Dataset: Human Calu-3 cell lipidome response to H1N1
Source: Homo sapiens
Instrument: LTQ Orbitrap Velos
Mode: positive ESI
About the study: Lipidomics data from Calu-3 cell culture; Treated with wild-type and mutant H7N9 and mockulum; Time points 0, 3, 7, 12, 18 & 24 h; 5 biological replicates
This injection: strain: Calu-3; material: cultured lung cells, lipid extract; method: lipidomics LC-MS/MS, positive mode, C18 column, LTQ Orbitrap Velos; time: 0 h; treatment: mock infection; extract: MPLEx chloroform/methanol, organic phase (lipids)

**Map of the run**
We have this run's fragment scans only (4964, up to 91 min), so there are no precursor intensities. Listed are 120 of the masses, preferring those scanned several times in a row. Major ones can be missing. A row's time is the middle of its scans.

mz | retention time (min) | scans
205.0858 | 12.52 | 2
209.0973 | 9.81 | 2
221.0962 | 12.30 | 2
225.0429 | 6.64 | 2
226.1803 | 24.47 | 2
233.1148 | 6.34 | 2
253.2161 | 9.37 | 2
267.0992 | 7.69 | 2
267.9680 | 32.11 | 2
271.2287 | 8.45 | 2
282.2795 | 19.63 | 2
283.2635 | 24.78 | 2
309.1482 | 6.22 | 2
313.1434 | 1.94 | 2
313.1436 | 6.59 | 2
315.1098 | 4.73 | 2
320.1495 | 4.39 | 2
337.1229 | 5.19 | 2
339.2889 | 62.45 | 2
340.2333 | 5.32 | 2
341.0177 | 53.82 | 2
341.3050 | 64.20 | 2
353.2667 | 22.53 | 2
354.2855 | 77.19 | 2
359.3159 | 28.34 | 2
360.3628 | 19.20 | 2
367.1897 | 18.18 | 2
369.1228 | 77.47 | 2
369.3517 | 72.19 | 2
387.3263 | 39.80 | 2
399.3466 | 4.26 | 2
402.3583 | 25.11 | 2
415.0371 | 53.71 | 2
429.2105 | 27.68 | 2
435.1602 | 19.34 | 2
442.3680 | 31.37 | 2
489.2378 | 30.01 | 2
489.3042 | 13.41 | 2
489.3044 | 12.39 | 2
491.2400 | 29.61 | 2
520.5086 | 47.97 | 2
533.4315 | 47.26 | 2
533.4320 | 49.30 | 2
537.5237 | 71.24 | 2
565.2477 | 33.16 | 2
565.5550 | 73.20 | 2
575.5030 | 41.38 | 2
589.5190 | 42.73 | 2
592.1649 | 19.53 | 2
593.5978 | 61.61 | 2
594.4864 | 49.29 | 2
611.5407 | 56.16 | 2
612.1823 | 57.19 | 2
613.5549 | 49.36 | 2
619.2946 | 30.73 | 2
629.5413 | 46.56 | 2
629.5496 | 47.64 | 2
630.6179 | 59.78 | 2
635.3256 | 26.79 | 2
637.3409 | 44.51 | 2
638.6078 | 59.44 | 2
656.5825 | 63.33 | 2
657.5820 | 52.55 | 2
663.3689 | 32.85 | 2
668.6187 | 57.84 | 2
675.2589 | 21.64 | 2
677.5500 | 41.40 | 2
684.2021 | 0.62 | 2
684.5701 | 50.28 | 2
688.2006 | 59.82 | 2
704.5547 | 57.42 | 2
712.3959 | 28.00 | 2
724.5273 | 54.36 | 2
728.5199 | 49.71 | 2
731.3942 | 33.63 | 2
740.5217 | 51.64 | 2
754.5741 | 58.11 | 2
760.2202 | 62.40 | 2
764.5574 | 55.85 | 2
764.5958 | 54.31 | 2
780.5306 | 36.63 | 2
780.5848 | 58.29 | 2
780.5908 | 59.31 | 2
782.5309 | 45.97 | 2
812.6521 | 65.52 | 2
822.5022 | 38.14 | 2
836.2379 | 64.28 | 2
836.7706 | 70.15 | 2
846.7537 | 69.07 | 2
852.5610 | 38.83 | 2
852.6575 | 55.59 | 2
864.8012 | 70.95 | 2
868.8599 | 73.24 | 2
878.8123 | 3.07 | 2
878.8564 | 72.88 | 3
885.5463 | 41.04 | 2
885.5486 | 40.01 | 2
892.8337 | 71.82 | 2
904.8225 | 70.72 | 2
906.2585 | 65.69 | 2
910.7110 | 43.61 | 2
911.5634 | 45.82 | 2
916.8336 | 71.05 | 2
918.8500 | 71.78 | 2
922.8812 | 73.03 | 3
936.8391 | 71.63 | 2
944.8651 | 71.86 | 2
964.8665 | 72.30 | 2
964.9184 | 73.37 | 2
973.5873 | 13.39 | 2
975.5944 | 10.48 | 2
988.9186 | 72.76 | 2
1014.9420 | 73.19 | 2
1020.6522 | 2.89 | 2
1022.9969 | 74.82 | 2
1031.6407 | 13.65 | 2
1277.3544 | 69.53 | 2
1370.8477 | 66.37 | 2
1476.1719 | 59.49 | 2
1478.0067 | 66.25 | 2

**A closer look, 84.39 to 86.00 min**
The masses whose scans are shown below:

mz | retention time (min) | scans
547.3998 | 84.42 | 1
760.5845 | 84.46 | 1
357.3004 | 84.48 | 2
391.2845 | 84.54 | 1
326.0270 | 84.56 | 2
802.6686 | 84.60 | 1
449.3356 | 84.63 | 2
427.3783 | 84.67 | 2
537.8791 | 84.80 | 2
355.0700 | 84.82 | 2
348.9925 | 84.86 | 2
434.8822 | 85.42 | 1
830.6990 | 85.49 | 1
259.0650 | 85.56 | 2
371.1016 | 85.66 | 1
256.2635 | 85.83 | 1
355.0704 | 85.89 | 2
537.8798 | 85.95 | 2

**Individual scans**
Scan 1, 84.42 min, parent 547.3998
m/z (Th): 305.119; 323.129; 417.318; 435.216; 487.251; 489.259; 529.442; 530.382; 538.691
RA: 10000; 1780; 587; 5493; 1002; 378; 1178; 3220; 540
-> Ion formula C33H55O6+; adduct and structure open. A better scan would help confirm this. Some main peaks are unassigned, so the spectrum may be mixed.

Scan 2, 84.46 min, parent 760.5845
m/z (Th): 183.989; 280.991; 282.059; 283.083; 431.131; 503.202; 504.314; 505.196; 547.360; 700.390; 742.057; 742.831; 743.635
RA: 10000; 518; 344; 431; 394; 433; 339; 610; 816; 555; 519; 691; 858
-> Tentative composition C42H83NO8P+. A better scan would help confirm this.

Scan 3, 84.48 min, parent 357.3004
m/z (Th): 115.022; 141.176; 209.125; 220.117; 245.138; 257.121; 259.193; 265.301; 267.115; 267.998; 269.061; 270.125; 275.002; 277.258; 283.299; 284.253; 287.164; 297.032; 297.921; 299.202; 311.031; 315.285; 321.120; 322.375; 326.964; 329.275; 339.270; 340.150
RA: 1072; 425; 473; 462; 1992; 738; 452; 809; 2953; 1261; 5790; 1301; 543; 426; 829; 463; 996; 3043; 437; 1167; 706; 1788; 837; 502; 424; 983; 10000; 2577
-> Tentative composition C21H41O4+. A better scan would help confirm this. Some main peaks are unassigned, so the spectrum may be mixed.

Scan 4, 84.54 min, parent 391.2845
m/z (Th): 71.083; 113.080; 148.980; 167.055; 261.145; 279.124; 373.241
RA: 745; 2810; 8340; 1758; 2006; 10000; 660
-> Tentative composition C24H39O4+. A better scan would help confirm this. Some main peaks are unassigned, so the spectrum may be mixed.

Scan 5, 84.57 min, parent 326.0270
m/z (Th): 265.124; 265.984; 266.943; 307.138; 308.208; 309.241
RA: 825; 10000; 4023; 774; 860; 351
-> Likely inorganic or metal-containing ion. A better scan would help confirm this.

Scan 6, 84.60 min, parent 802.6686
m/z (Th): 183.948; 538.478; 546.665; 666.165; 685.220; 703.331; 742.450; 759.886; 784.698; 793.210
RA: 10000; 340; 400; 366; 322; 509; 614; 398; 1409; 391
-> Tentative composition C46H93NO7P+. A better scan would help confirm this. Some main peaks are unassigned, so the spectrum may be mixed.

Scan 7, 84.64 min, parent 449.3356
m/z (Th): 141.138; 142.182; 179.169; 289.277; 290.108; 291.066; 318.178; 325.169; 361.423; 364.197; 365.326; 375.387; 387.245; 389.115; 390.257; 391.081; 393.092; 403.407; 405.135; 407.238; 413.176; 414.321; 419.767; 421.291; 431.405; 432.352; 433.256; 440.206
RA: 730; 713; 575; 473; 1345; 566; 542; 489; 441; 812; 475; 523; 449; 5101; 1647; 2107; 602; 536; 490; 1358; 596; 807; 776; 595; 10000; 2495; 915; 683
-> Tentative composition C26H45N2O4+. A better scan would help confirm this.

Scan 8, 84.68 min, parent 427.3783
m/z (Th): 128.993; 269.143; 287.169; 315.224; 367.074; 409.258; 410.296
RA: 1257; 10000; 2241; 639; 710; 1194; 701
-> Ion formula C26H51O4+; adduct and structure open. A better scan would help confirm this. Some main peaks are unassigned, so the spectrum may be mixed.

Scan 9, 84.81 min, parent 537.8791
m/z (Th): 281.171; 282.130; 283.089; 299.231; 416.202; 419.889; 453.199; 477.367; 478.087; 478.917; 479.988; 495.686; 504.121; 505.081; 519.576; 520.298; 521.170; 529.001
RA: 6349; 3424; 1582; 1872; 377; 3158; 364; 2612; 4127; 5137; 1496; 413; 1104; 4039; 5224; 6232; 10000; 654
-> Likely inorganic or metal-containing ion. A better scan would help confirm this.

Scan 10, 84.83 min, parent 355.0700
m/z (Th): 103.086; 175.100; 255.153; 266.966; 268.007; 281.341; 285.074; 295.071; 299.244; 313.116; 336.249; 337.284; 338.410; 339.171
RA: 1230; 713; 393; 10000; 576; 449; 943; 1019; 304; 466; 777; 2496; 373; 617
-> Likely siloxane background ion. A better scan would help confirm this.

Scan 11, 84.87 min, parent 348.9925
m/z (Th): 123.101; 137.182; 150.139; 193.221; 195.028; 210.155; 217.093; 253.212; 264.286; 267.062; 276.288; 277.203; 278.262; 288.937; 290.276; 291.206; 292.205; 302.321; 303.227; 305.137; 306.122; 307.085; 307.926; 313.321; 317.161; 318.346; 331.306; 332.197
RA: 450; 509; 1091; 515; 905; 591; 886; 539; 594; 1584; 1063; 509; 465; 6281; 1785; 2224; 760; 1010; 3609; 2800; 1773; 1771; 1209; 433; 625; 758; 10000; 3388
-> Likely inorganic or metal-containing ion. A better scan would help confirm this.

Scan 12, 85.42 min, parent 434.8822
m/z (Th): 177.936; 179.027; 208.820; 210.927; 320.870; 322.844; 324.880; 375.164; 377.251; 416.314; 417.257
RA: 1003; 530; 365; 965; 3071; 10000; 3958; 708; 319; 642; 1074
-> Likely inorganic or metal-containing ion. A better scan would help confirm this.

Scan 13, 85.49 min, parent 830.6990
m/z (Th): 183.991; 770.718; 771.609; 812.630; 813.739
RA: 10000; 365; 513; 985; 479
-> Tentative composition C48H97NO7P+. A better scan would help confirm this.

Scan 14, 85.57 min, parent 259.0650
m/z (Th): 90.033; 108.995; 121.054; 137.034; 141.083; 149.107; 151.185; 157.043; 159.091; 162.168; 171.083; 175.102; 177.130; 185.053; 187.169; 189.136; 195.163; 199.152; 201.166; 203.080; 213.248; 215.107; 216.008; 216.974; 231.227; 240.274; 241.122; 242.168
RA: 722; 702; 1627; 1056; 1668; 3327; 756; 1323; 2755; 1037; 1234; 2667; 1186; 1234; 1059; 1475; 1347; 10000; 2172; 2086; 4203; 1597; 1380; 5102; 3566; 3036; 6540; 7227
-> By mass alone: 159.091 C10H11N2+, 90.033 C6H4N+.

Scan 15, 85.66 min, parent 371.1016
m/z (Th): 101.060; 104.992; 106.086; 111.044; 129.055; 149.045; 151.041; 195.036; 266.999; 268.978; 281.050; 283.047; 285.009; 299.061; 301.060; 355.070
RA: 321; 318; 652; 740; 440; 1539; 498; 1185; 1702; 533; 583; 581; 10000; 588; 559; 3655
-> By mass alone: 111.044 C6H7O2+, 106.086 C4H12NO2+.

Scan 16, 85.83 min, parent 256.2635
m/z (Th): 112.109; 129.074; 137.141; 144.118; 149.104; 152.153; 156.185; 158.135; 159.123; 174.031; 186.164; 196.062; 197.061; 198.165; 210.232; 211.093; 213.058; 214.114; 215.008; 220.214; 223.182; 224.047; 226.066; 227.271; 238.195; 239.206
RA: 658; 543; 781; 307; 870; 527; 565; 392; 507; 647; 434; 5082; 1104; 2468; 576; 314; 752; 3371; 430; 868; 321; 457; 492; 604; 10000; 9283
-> Tentative composition C16H34NO+. Some main peaks are unassigned, so the spectrum may be mixed.

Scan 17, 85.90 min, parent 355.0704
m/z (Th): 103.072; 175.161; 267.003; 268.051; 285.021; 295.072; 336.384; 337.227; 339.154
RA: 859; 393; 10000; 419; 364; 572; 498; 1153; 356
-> Likely siloxane background ion. A better scan would help confirm this.

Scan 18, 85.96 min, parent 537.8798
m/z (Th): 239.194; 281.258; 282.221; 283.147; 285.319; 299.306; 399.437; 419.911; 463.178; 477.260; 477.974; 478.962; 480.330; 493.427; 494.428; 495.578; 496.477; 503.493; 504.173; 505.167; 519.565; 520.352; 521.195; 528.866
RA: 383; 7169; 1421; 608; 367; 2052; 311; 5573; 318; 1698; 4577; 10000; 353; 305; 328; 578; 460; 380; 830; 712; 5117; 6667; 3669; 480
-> Likely inorganic or metal-containing ion. A better scan would help confirm this.

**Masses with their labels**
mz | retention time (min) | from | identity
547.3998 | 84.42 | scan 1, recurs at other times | probably C33H55O6+ (the spectrum may be mixed) (perhaps background, or a peak's tail)
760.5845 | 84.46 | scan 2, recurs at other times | tentatively C42H83NO8P+ (perhaps background, or a peak's tail)
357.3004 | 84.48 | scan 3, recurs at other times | tentatively C21H41O4+ (the spectrum may be mixed) (perhaps background, or a peak's tail)
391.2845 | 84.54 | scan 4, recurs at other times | tentatively C24H39O4+ (the spectrum may be mixed) (perhaps background, or a peak's tail)
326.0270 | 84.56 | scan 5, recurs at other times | probably an inorganic or metal-containing ion (perhaps background, or a peak's tail)
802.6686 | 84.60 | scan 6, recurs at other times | tentatively C46H93NO7P+ (the spectrum may be mixed) (perhaps background, or a peak's tail)
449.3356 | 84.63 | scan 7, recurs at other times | tentatively C26H45N2O4+ (perhaps background, or a peak's tail)
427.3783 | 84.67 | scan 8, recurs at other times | probably C26H51O4+ (the spectrum may be mixed) (perhaps background, or a peak's tail)
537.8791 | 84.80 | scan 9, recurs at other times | probably an inorganic or metal-containing ion (perhaps background, or a peak's tail)
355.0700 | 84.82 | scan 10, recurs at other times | probably a siloxane background ion (perhaps background, or a peak's tail)
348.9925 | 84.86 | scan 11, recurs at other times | probably an inorganic or metal-containing ion (perhaps background, or a peak's tail)
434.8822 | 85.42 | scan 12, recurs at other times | probably an inorganic or metal-containing ion (perhaps background, or a peak's tail)
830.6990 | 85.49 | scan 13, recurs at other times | tentatively C48H97NO7P+ (perhaps background, or a peak's tail)
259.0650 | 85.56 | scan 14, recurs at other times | unknown (perhaps background, or a peak's tail)
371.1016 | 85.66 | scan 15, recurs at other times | unknown (perhaps background, or a peak's tail)
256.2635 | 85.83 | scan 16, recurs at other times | tentatively C16H34NO+ (the spectrum may be mixed) (perhaps background, or a peak's tail)
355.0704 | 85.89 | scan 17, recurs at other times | probably a siloxane background ion (perhaps background, or a peak's tail)
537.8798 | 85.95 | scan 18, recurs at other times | probably an inorganic or metal-containing ion (perhaps background, or a peak's tail)